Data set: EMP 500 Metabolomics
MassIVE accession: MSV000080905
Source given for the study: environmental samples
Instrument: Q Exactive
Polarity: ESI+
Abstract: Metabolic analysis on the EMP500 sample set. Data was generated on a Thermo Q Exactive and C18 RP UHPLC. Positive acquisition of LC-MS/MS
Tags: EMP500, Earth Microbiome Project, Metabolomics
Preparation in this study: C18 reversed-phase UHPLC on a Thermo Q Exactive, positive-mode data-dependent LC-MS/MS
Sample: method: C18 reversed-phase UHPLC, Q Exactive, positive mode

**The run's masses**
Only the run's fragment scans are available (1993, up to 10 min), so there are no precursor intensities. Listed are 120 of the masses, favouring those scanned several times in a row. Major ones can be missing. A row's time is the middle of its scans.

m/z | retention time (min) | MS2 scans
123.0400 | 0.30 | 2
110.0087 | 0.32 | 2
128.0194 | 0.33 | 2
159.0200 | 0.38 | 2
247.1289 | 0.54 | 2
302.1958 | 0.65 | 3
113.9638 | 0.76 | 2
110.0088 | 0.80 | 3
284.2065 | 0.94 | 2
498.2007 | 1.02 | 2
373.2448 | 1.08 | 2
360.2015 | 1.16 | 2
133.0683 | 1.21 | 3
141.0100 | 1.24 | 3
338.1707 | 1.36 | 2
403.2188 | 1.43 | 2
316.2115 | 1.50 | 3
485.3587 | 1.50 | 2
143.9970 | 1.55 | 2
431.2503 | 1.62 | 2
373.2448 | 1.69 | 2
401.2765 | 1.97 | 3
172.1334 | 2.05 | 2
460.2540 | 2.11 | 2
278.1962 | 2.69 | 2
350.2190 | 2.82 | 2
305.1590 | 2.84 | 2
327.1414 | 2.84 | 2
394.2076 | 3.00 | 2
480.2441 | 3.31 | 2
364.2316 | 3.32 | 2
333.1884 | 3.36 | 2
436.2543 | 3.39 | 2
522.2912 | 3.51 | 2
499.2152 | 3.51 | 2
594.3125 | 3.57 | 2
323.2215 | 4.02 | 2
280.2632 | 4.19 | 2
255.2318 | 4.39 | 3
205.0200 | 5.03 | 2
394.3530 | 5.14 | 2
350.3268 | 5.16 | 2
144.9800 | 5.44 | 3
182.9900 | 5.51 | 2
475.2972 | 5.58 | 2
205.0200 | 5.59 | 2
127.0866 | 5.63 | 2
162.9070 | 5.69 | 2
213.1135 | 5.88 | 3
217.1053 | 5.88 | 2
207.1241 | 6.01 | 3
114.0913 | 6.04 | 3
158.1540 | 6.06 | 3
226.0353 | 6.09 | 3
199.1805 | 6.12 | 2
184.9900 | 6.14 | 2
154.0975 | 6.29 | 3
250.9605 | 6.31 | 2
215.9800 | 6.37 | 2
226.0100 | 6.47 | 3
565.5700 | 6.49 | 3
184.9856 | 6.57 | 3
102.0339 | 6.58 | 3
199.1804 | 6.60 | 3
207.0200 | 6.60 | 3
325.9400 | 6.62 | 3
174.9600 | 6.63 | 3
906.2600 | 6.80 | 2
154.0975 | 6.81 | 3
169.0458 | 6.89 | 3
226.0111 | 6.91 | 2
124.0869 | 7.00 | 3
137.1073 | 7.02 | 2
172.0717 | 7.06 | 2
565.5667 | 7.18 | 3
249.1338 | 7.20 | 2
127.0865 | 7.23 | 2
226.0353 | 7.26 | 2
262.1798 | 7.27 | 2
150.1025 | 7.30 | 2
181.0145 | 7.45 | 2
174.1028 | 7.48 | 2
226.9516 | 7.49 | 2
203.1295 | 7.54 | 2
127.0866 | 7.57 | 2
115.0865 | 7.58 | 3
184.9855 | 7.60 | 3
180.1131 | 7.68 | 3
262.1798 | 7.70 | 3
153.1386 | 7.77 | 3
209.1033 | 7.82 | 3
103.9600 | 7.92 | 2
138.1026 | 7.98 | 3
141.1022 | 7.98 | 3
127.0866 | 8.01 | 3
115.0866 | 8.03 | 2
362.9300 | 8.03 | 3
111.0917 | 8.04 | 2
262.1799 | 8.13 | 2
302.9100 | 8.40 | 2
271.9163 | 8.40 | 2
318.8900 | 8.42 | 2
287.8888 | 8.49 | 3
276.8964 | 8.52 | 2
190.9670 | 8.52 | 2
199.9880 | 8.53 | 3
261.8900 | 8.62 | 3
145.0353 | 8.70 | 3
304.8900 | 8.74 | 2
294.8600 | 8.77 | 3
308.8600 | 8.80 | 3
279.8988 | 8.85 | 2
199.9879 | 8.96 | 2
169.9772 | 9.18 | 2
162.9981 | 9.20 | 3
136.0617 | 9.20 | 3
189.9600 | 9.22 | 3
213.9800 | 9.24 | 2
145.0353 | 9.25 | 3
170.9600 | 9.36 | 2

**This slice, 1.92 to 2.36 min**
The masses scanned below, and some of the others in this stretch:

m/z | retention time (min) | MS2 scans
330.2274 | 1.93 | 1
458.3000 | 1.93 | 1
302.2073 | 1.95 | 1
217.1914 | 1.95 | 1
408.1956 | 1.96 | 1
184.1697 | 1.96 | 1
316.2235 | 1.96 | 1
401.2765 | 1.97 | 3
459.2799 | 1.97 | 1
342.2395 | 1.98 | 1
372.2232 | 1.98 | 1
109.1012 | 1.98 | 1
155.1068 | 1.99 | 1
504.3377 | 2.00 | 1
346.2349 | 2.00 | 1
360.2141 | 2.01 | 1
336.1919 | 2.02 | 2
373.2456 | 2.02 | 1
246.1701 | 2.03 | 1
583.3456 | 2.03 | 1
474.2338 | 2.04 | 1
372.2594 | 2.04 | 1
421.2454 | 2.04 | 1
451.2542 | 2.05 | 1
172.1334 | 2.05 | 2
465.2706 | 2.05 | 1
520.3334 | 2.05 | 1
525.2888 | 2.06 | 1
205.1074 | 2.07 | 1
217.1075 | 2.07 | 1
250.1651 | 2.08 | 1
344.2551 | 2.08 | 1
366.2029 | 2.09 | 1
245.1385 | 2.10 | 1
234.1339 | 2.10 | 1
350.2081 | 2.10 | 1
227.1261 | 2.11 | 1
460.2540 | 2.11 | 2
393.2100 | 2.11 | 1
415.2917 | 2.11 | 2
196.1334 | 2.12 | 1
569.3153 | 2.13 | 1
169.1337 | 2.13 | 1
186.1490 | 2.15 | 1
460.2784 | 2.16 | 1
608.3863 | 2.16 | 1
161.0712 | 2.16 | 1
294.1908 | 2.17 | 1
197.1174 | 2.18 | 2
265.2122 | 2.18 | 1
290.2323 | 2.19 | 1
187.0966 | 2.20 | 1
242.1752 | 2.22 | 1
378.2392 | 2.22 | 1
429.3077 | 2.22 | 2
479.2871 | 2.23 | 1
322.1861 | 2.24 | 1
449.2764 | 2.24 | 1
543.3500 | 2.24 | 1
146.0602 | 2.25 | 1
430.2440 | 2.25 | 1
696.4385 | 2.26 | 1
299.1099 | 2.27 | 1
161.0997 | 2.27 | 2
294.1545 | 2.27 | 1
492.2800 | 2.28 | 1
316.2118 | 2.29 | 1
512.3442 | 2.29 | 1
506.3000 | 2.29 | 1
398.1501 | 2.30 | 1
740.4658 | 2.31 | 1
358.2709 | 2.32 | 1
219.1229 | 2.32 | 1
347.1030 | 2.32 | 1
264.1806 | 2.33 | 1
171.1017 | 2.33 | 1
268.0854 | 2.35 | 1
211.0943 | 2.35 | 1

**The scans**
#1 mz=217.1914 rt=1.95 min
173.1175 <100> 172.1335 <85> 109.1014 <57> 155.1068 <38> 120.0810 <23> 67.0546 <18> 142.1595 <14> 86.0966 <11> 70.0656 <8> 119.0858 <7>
Best ion formula, uncertain: C11H25N2O2+. A better scan would help confirm this. Confidence 0.62.
Peaks:
  172.1335 C9H18NO2+ loss of C2H7N
  142.1595 C9H20N+ loss of C2H5NO2
  119.0858 C9H11+
  109.1014 C8H13+
  86.0966 C5H12N+ loss of C6H13NO2
  70.0656 C4H8N+ loss of C7H17NO2
  67.0546 C5H7+

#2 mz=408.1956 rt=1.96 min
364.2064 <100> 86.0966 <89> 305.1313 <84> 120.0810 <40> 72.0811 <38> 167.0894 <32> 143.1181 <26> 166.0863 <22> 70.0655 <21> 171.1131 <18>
Precursor loses CO2 to 364.2064. Low-mass fragments fit 120.0810 C8H10N+, 86.0966 C5H12N+, 72.0811 C4H10N+, 70.0655 C4H8N+. Candidate ion formulas, none certain: C20H30N3O4S+ 0.21.

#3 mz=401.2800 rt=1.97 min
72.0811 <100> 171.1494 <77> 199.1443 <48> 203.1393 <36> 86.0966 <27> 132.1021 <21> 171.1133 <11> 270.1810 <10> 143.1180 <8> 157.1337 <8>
Candidate ion formulas, none certain: C24H37N2O3+ 0.72. The first would be C24H36N2O3 as [M+H]+. Under C24H37N2O3+: peaks explained: 203.1393 C9H19N2O3+, 199.1443 C10H19N2O2+, 171.1494 C9H19N2O+, 171.1133 C8H15N2O2+, 157.1337 C8H17N2O+, 143.1180 C7H15N2O+, 132.1021 C6H14NO2+, 86.0966 C5H12N+, 72.0811 C4H10N+.

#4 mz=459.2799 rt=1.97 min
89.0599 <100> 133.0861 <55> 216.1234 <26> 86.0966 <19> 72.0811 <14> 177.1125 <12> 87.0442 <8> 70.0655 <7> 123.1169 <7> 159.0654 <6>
Low-mass fragments fit 123.1169 C9H15+, 89.0599 C4H9O2+, 87.0442 C4H7O2+, 86.0966 C5H12N+, 72.0811 C4H10N+, 70.0655 C4H8N+.

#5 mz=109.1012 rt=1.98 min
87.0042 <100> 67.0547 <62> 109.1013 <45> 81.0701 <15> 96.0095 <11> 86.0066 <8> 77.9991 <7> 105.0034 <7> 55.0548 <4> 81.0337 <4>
The ion is C8H13+.

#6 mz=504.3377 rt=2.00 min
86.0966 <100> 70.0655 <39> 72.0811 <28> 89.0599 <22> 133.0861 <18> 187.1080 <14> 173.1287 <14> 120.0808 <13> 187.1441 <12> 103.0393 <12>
The ion is C22H50NO11+. A better scan would help confirm this. Confidence 0.95.
Peaks:
  133.0861 C6H13O3+
  103.0393 C4H7O3+
  89.0599 C4H9O2+

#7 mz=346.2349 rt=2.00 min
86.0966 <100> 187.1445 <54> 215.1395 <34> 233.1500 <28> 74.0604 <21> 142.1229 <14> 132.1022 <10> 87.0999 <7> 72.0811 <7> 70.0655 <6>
Likely formula C16H31N3O5 ([M+H]+, ion C16H32N3O5+). Confidence 0.98. Likely class: Polypeptides.
Peaks:
  233.1500 C10H21N2O4+ loss of C6H11NO
  215.1395 C10H19N2O3+ loss of C6H13NO2
  187.1445 C9H19N2O2+ loss of C7H13NO3
  142.1229 C8H16NO+
  132.1022 C6H14NO2+
  86.0966 C5H12N+
  74.0604 C3H8NO+
  72.0811 C4H10N+
  70.0655 C4H8N+
Chance of each structure for C16H31N3O5 [M+H]+:
  13% Thr-Ile-Ile, CCC(C)C(NC(=O)C(NC(=O)C(N)C(C)O)C(C)CC)C(=O)O
  7% Thr-Ile-Leu, CCC(C)C(NC(=O)C(N)C(C)O)C(=O)NC(CC(C)C)C(=O)O
  5% Thr-Leu-Ile, CCC(C)C(NC(=O)C(CC(C)C)NC(=O)C(N)C(C)O)C(=O)O
  75% other

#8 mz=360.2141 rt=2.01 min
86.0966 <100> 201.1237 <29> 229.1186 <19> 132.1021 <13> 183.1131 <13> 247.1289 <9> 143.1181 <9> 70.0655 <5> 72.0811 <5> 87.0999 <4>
Likely formula C16H29N3O6 ([M+H]+, ion C16H30N3O6+). Confidence 0.98.
Peaks:
  247.1289 C10H19N2O5+ loss of C6H11NO
  229.1186 C10H17N2O4+ loss of C6H13NO2
  201.1237 C9H17N2O3+ loss of C7H13NO3
  183.1131 C9H15N2O2+ loss of C7H15NO4
  143.1181 C7H15N2O+
  132.1021 C6H14NO2+
  86.0966 C5H12N+
  72.0811 C4H10N+
  70.0655 C4H8N+
Chance of each structure for C16H29N3O6 [M+H]+:
  13% Ile-Asp-Ile, CCC(C)C(N)C(=O)NC(CC(=O)O)C(=O)NC(C(=O)O)C(C)CC
  8% Leu-Asp-Ile, CCC(C)C(NC(=O)C(CC(=O)O)NC(=O)C(N)CC(C)C)C(=O)O
  6% Ile-Asp-Leu, CCC(C)C(N)C(=O)NC(CC(=O)O)C(=O)NC(CC(C)C)C(=O)O
  6% Leu-Asp-Leu, CC(C)CC(N)C(=O)NC(CC(=O)O)C(=O)NC(CC(C)C)C(=O)O
  67% other

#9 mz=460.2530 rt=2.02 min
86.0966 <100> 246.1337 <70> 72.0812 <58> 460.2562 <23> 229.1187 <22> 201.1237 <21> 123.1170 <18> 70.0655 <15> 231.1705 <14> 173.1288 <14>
Likely formula C22H37NO9 ([M+H]+, ion C22H38NO9+). A better scan would help confirm this. Confidence 0.77.
Peaks:
  460.2562 C22H38NO9+ (precursor)
  246.1337 C11H20NO5+
  123.1170 C9H15+
  86.0966 C5H12N+
  72.0812 C4H10N+
  70.0655 C4H8N+
Chance of each structure for C22H37NO9 [M+H]+:
  15% COC(=O)CCC(=O)OC1CC(C)(C)N(CCOC(=O)CCC(=O)OCCO)C(C)(C)C1 (in silico)
  85% other

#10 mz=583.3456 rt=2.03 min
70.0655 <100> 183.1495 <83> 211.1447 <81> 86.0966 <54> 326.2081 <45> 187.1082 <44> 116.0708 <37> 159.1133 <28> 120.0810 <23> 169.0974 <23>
Best ion formula, uncertain: C27H47N6O8+. Confidence 0.59.
Peaks:
  326.2081 C16H28N3O4+
  211.1447 C11H19N2O2+
  187.1082 C8H15N2O3+
  183.1495 C10H19N2O+
  169.0974 C8H13N2O2+
  159.1133 C7H15N2O2+
  120.0810 C8H10N+
  116.0708 C5H10NO2+
  86.0966 C5H12N+
  70.0655 C4H8N+

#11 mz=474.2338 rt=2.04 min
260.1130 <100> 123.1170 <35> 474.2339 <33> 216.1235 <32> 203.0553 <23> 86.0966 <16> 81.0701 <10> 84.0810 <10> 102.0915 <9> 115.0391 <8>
Best ion formula, uncertain: C22H36NO10+. Confidence 0.70.
Peaks:
  474.2339 C22H36NO10+ (precursor)
  260.1130 C11H18NO6+
  216.1235 C10H18NO4+
  203.0553 C8H11O6+
  123.1170 C9H15+
  115.0391 C5H7O3+
  102.0915 C5H12NO+
  86.0966 C5H12N+
  84.0810 C5H10N+
  81.0701 C6H9+

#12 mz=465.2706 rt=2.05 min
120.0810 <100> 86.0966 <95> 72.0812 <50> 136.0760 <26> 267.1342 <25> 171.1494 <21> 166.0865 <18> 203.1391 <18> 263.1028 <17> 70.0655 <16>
Best ion formula, uncertain: C23H37N4O6+. Confidence 0.71.
Peaks:
  267.1342 C13H19N2O4+ loss of C10H18N2O2
  263.1028 C13H15N2O4+
  203.1391 C9H19N2O3+
  171.1494 C9H19N2O+
  166.0865 C9H12NO2+
  136.0760 C8H10NO+
  120.0810 C8H10N+
  86.0966 C5H12N+
  72.0812 C4H10N+
  70.0655 C4H8N+

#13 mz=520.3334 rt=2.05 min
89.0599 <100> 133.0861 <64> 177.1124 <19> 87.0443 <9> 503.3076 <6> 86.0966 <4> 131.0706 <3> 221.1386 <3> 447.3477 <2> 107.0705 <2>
Level 2: undecaethylene glycol | C22H46O12 | [M+NH4]+ | OCCOCCOCCOCCOCCOCCOCCOCCOCCOCCOCCO.
Peaks:
  503.3076 C22H47O12+ loss of NH3
  221.1386 C10H21O5+
  177.1124 C8H17O4+
  133.0861 C6H13O3+
  131.0706 C6H11O3+
  89.0599 C4H9O2+
  87.0443 C4H7O2+

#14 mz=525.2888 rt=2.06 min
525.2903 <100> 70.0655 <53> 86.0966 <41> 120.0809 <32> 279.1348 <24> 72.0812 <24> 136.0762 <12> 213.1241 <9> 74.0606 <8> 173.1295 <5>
Comes out with scan 13, and the two masses fit one molecule, C22H46O12, as [M+NH4]+ there and [M+Na]+ here. Going by this scan only: Low-mass fragments fit 136.0762 C8H10NO+, 120.0809 C8H10N+, 86.0966 C5H12N+, 74.0606 C3H8NO+, 72.0812 C4H10N+, 70.0655 C4H8N+.

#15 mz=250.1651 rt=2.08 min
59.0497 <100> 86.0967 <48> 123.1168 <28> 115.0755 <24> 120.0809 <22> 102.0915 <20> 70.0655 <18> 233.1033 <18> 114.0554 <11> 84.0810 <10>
Best ion formula, uncertain: C11H24NO5+. Confidence 0.57.
Peaks:
  123.1168 C9H15+
  120.0809 C8H10N+
  115.0755 C6H11O2+ loss of C5H13NO3
  114.0554 C5H8NO2+
  102.0915 C5H12NO+ loss of C6H12O4
  86.0967 C5H12N+ loss of C6H12O5
  84.0810 C5H10N+ loss of C6H14O5
  70.0655 C4H8N+ loss of C7H16O5
  59.0497 C3H7O+ loss of C8H17NO4

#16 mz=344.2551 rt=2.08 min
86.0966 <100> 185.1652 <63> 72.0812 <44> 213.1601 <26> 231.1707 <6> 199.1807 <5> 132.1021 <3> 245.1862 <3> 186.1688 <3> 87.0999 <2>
Likely formula C17H33N3O4 ([M+H]+, ion C17H34N3O4+). Confidence 0.99.
Peaks:
  231.1707 C11H23N2O3+ loss of C6H11NO
  213.1601 C11H21N2O2+ loss of C6H13NO2
  199.1807 C11H23N2O+ loss of C6H11NO3
  185.1652 C10H21N2O+ loss of C7H13NO3
  86.0966 C5H12N+
  72.0812 C4H10N+
Chance of each structure for C17H33N3O4 [M+H]+:
  6% Val-Ile-Ile, CCC(C)C(NC(=O)C(NC(=O)C(N)C(C)C)C(C)CC)C(=O)O
  4% Val-Ile-Leu, CCC(C)C(NC(=O)C(N)C(C)C)C(=O)NC(CC(C)C)C(=O)O
  3% Val-Leu-Ile, CCC(C)C(NC(=O)C(CC(C)C)NC(=O)C(N)C(C)C)C(=O)O
  87% other

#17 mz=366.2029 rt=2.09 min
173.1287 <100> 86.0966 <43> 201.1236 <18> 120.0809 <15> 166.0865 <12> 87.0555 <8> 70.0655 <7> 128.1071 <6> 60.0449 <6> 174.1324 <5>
Tentatively Ser-Leu-Phe, CC(C)CC(NC(=O)C(N)CO)C(=O)NC(Cc1ccccc1)C(=O)O or a related isomer (C18H27N3O5, [M+H]+). Confidence 0.53.
Peaks:
  201.1236 C9H17N2O3+ loss of C9H11NO2
  173.1287 C8H17N2O2+ loss of C10H11NO3
  166.0865 C9H12NO2+
  128.1071 C7H14NO+
  120.0809 C8H10N+
  87.0555 C3H7N2O+
  86.0966 C5H12N+
  70.0655 C4H8N+
  60.0449 C2H6NO+
Chance of each structure for C18H27N3O5 [M+H]+:
  26% Ser-Leu-Phe, CC(C)CC(NC(=O)C(N)CO)C(=O)NC(Cc1ccccc1)C(=O)O
  7% Ser-Ile-Phe, CCC(C)C(NC(=O)C(N)CO)C(=O)NC(Cc1ccccc1)C(=O)O
  67% other

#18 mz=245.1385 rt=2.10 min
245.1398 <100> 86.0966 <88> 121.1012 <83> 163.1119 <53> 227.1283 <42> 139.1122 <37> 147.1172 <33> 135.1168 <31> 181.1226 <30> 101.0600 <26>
Precursor loses H2O to 227.1283, CH2O2 + H2O to 181.1226. Low-mass fragments fit 139.1122 C9H15O+, 135.1168 C10H15+, 121.1012 C9H13+, 101.0600 C5H9O2+, 86.0966 C5H12N+.

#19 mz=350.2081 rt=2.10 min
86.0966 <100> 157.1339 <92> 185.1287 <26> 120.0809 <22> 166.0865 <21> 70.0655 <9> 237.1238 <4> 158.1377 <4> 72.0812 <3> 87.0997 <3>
Likely Ile-Ala-Phe, CCC(C)C(N)C(=O)NC(C)C(=O)NC(Cc1ccccc1)C(=O)O or a close isomer (C18H27N3O4, [M+H]+). Confidence 0.72.
Peaks:
  237.1238 C12H17N2O3+ loss of C6H11NO
  185.1287 C9H17N2O2+ loss of C9H11NO2
  166.0865 C9H12NO2+ loss of C9H16N2O2
  157.1339 C8H17N2O+ loss of C10H11NO3
  120.0809 C8H10N+
  86.0966 C5H12N+
  70.0655 C4H8N+

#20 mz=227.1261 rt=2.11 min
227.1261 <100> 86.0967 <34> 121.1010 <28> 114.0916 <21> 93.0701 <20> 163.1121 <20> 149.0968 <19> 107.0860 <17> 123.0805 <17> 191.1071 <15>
Low-mass fragments fit 121.1010 C9H13+, 93.0701 C7H9+, 86.0967 C5H12N+.

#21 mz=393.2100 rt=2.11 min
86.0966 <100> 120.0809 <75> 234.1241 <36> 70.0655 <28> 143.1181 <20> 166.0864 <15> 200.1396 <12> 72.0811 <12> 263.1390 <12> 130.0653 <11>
Low-mass fragments fit 130.0653 C9H8N+, 120.0809 C8H10N+, 86.0966 C5H12N+, 72.0811 C4H10N+, 70.0655 C4H8N+.

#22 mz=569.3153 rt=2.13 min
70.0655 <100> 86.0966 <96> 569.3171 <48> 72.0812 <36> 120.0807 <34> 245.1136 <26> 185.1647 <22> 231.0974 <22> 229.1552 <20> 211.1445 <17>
Likely formula C27H44N4O9 ([M+H]+, ion C27H45N4O9+). A better scan would help confirm this. Confidence 0.75.
Peaks:
  569.3171 C27H45N4O9+ (precursor)
  245.1136 C10H17N2O5+
  231.0974 C9H15N2O5+
  229.1552 C11H21N2O3+
  211.1445 C11H19N2O2+
  185.1647 C10H21N2O+
  120.0807 C8H10N+
  86.0966 C5H12N+
  72.0812 C4H10N+
  70.0655 C4H8N+

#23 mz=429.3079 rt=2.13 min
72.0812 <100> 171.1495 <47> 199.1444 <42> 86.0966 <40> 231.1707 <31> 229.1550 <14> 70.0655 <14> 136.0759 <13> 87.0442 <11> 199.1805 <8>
Likely formula C21H40N4O5 ([M+H]+, ion C21H41N4O5+). A better scan would help confirm this. Confidence 0.91.
Peaks:
  231.1707 C11H23N2O3+ loss of C10H18N2O2
  229.1550 C11H21N2O3+
  199.1805 C11H23N2O+
  199.1444 C10H19N2O2+
  171.1495 C9H19N2O+
  136.0759 C8H10NO+
  87.0442 C4H7O2+
  86.0966 C5H12N+
  72.0812 C4H10N+
  70.0655 C4H8N+

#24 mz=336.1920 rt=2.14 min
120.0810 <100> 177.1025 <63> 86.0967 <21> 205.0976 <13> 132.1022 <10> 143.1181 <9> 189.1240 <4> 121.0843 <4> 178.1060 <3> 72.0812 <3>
Tentatively Gly-Leu-Phe, CC(C)CC(NC(=O)CN)C(=O)NC(Cc1ccccc1)C(=O)O or a related isomer (C17H25N3O4, [M+H]+). Confidence 0.52.
Peaks:
  205.0976 C11H13N2O2+ loss of C6H13NO2
  189.1240 C8H17N2O3+ loss of C9H9NO
  177.1025 C10H13N2O+ loss of C7H13NO3
  143.1181 C7H15N2O+ loss of C10H11NO3
  132.1022 C6H14NO2+
  120.0810 C8H10N+
  86.0967 C5H12N+
Chance of each structure for C17H25N3O4 [M+H]+:
  29% Gly-Leu-Phe, CC(C)CC(NC(=O)CN)C(=O)NC(Cc1ccccc1)C(=O)O
  5% Gly-Phe-Leu, CC(C)CC(NC(=O)C(Cc1ccccc1)NC(=O)CN)C(=O)O
  5% Gly-Phe-Ile, CCC(C)C(NC(=O)C(Cc1ccccc1)NC(=O)CN)C(=O)O
  5% Gly-Ile-Phe, CCC(C)C(NC(=O)CN)C(=O)NC(Cc1ccccc1)C(=O)O
  56% other

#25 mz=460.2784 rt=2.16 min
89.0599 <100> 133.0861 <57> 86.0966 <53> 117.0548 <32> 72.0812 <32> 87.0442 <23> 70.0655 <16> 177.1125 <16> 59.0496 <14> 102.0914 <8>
Best ion formula, uncertain: C19H42NO11+. Confidence 0.81.
Peaks:
  177.1125 C8H17O4+
  133.0861 C6H13O3+
  117.0548 C5H9O3+
  89.0599 C4H9O2+
  87.0442 C4H7O2+
  59.0496 C3H7O+

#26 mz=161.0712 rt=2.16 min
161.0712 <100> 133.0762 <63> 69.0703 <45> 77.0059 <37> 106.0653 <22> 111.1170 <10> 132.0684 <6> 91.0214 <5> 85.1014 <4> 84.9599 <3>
Likely formula C9H8N2O ([M+H]+, ion C9H9N2O+).

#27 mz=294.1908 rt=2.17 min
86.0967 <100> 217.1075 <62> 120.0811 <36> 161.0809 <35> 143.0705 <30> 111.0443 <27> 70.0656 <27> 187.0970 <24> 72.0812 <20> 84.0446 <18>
Best ion formula, uncertain: C13H28NO6+. A better scan would help confirm this. Confidence 0.80.
Peaks:
  217.1075 C10H17O5+
  161.0809 C7H13O4+ loss of C6H15NO2
  143.0705 C7H11O3+
  111.0443 C6H7O2+

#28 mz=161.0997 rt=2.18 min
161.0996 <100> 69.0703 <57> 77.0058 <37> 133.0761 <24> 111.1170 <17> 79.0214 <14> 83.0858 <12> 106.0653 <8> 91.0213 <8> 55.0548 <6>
Likely formula C8H16OS ([M+H]+, ion C8H17OS+). Confidence 0.82.
Peaks:
  161.0996 C8H17OS+ (precursor)
  111.1170 C8H15+ loss of H2OS
  91.0213 C3H7OS+ loss of C5H10
  83.0858 C6H11+ loss of C2H6OS
  79.0214 C2H7OS+ loss of C6H10
  77.0058 C2H5OS+ loss of C6H12
  69.0703 C5H9+ loss of C3H8OS
  55.0548 C4H7+ loss of C4H10OS
Chance of each structure for C8H16OS [M+H]+:
  22% 1-sulfinyloctane, CCCCCCCC=S=O
  4% 3-butyl-1-oxido-2,3,4,5-tetrahydrothiophen-1-ium, CCCCC1CC[S+]([O-])C1
  4% 2,4,6-trimethylthiane 1-oxide, CC1CC(C)S(=O)C(C)C1
  70% other

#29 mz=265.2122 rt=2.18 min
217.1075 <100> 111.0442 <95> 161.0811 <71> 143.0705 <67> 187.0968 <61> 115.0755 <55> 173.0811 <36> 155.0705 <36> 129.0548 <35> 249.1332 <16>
No confident match or formula.

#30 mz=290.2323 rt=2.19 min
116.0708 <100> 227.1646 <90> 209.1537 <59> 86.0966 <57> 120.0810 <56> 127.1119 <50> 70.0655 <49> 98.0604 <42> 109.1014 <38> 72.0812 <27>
The ion is C15H32NO4+. A better scan would help confirm this. Confidence 0.93.
Peaks:
  227.1646 C13H23O3+
  209.1537 C13H21O2+
  127.1119 C8H15O+ loss of C7H17NO3
  109.1014 C8H13+

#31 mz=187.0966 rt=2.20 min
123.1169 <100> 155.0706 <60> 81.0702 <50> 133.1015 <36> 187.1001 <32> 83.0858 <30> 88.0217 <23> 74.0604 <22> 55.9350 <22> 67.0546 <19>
Precursor loses CH4O to 155.0706. Low-mass fragments fit 155.0706 C8H11O3+, 133.1015 C10H13+, 83.0858 C6H11+, 81.0702 C6H9+, 67.0546 C5H7+.

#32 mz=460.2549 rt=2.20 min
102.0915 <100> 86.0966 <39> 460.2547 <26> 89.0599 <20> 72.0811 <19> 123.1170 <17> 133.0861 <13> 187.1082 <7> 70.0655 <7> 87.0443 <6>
Low-mass fragments fit 123.1170 C9H15+, 89.0599 C4H9O2+, 87.0443 C4H7O2+, 86.0966 C5H12N+, 72.0811 C4H10N+, 70.0655 C4H8N+.

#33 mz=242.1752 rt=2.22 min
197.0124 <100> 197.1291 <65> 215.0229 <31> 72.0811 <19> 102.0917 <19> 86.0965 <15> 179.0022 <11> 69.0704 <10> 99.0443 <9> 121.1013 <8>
Best ion formula, uncertain: C13H24NO3+. Some main peaks are unassigned, so the spectrum may be mixed.

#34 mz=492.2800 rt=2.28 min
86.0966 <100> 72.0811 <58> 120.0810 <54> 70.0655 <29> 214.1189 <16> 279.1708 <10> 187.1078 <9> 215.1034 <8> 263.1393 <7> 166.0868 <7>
Likely formula C24H37N5O6 ([M+H]+, ion C24H38N5O6+). Confidence 0.76. Likely class: Polypeptides. A better scan would help confirm this.
Peaks:
  279.1708 C15H23N2O3+
  263.1393 C14H19N2O3+
  215.1034 C9H15N2O4+
  214.1189 C9H16N3O3+
  187.1078 C8H15N2O3+
  166.0868 C9H12NO2+
  120.0810 C8H10N+
  86.0966 C5H12N+
  72.0811 C4H10N+
  70.0655 C4H8N+
Chance of each structure for C24H37N5O6 [M+H]+:
  10% CCC(C)C(NC(=O)C(N)CC(N)=O)C(=O)NC(Cc1ccccc1)C(=O)NC(C(=O)O)C(C)C (in silico)
  4% CCC(C)C(N)C(=O)NC(CC(N)=O)C(=O)NC(Cc1ccccc1)C(=O)NC(C(=O)O)C(C)C (in silico)
  86% other

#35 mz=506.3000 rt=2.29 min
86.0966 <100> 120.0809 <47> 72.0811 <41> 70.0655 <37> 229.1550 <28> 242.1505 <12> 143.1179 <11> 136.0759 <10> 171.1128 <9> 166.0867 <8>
Best ion formula, uncertain: C25H40N5O6+. Confidence 0.70.
Peaks:
  242.1505 C11H20N3O3+
  229.1550 C11H21N2O3+
  171.1128 C8H15N2O2+
  166.0867 C9H12NO2+
  143.1179 C7H15N2O+
  136.0759 C8H10NO+
  120.0809 C8H10N+
  86.0966 C5H12N+
  72.0811 C4H10N+
  70.0655 C4H8N+

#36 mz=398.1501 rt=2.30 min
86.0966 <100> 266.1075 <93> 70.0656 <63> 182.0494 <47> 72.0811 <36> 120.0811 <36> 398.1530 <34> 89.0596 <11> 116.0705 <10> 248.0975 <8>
Best ion formula, uncertain: C16H24N5O5S+. Confidence 0.68.
Peaks:
  398.1530 C16H24N5O5S+ (precursor)
  266.1075 C11H16N5OS+ loss of C5H8O4
  248.0975 C11H14N5S+ loss of C5H10O5
  120.0811 C8H10N+
  116.0705 C5H10NO2+
  89.0596 C4H9O2+
  86.0966 C5H12N+
  72.0811 C4H10N+
  70.0656 C4H8N+
Chance of each structure for C16H23N5O5S [M+H]+:
  16% 2-Methylthioribosyl-trans-zeatin, CSc1nc(NCC=C(C)CO)c2ncn(C3OC(CO)C(O)C3O)c2n1
  5% CSc1nc(NC(O)C=C(C)C)c2ncn(C3OC(CO)C(O)C3O)c2n1
  79% other

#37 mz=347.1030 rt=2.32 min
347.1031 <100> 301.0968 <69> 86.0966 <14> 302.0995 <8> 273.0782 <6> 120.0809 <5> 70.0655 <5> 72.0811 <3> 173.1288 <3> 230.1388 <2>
Ion C20H15N2O4+; neutral C20H14N2O4, RDBE 15; structure open.
Peaks:
  347.1031 C20H15N2O4+ (precursor)
  301.0968 C19H13N2O2+ loss of CH2O2

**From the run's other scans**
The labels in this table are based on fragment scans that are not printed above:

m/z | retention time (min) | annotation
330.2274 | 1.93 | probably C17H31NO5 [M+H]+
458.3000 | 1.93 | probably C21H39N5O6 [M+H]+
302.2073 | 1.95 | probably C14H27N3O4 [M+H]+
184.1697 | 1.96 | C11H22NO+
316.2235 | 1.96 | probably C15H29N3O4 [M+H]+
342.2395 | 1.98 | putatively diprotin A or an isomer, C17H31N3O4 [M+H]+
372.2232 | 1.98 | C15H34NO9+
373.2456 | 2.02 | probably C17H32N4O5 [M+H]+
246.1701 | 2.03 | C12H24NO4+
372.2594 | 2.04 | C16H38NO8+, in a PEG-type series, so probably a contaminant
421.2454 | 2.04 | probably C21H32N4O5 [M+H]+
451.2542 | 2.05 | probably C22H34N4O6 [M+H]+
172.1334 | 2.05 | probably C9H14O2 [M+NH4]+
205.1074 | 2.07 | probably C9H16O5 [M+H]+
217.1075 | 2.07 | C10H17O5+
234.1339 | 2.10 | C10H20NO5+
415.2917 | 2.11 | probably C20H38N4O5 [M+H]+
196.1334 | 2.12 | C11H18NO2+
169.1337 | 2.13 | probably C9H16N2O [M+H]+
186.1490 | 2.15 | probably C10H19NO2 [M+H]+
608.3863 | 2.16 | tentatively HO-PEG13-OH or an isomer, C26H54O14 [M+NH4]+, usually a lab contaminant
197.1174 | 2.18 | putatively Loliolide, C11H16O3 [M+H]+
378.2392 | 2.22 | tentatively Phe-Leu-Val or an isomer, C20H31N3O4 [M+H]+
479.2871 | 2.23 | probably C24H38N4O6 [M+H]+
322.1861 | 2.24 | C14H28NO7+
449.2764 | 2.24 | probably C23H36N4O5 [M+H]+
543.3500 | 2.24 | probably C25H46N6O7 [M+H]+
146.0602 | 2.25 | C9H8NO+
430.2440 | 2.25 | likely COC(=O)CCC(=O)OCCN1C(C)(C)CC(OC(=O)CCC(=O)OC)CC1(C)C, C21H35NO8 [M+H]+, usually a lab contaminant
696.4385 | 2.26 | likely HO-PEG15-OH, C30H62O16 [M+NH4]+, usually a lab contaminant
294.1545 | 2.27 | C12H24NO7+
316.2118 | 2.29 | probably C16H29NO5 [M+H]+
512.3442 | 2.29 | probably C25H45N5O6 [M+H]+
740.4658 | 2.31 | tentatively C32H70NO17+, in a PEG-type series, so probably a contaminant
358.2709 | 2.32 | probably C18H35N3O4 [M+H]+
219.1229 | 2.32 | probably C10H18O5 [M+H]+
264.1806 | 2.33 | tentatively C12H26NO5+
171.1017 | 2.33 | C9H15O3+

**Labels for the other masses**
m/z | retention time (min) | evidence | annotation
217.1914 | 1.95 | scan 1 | tentatively C11H25N2O2+
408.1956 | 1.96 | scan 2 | unlabelled
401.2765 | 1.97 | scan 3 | unlabelled
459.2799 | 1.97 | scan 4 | unlabelled
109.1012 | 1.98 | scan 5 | probably C8H13+
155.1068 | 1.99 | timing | probably [M+H]+ of the molecule that gives 172.1334 (C9H14O2)
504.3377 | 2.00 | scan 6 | probably C22H50NO11+, in a PEG-type series, so probably a contaminant
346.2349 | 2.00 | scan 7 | probably C16H31N3O5 [M+H]+
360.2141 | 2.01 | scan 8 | probably C16H29N3O6 [M+H]+
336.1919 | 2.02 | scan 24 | tentatively Gly-Leu-Phe or an isomer, C17H25N3O4 [M+H]+
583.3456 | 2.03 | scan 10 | tentatively C27H47N6O8+
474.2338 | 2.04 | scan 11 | tentatively C22H36NO10+
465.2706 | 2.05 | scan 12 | tentatively C23H37N4O6+
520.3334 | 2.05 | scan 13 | putatively undecaethylene glycol, C22H46O12 [M+NH4]+, usually a lab contaminant
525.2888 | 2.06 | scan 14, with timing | probably [M+Na]+ of the molecule that gives 520.3334 (putatively undecaethylene glycol), usually a lab contaminant
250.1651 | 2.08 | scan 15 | tentatively C11H24NO5+
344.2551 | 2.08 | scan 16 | probably C17H33N3O4 [M+H]+
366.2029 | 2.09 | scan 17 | tentatively Ser-Leu-Phe or an isomer, C18H27N3O5 [M+H]+
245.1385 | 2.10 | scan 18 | unlabelled
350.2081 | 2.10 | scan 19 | likely Ile-Ala-Phe or an isomer, C18H27N3O4 [M+H]+
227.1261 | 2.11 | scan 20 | unlabelled
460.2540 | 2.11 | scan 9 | probably C22H37NO9 [M+H]+
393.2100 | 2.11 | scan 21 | unlabelled
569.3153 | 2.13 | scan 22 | probably C27H44N4O9 [M+H]+
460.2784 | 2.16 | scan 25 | tentatively C19H42NO11+
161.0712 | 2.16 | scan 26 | probably C9H8N2O [M+H]+
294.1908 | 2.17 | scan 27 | tentatively C13H28NO6+
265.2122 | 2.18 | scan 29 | unlabelled
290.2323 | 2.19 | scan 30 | probably C15H32NO4+
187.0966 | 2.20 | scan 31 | unlabelled
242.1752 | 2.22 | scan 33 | tentatively C13H24NO3+ (the spectrum may be mixed)
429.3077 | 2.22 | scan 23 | probably C21H40N4O5 [M+H]+
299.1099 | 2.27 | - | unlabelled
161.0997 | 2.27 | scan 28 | probably C8H16OS [M+H]+
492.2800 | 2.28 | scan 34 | probably C24H37N5O6 [M+H]+
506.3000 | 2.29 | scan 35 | tentatively C25H40N5O6+
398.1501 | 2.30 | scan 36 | tentatively C16H24N5O5S+
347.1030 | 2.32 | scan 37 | C20H15N2O4+
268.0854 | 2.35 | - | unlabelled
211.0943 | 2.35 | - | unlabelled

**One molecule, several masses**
- At 2.05 min, 2 masses probably come from one molecule, C9H14O2: 172.1334 [M+NH4]+ and 155.1068 [M+H]+.
- At 2.05 min, 2 masses probably come from one molecule, putatively undecaethylene glycol (C22H46O12), usually a lab contaminant: 520.3334 [M+NH4]+ and 525.2888 [M+Na]+.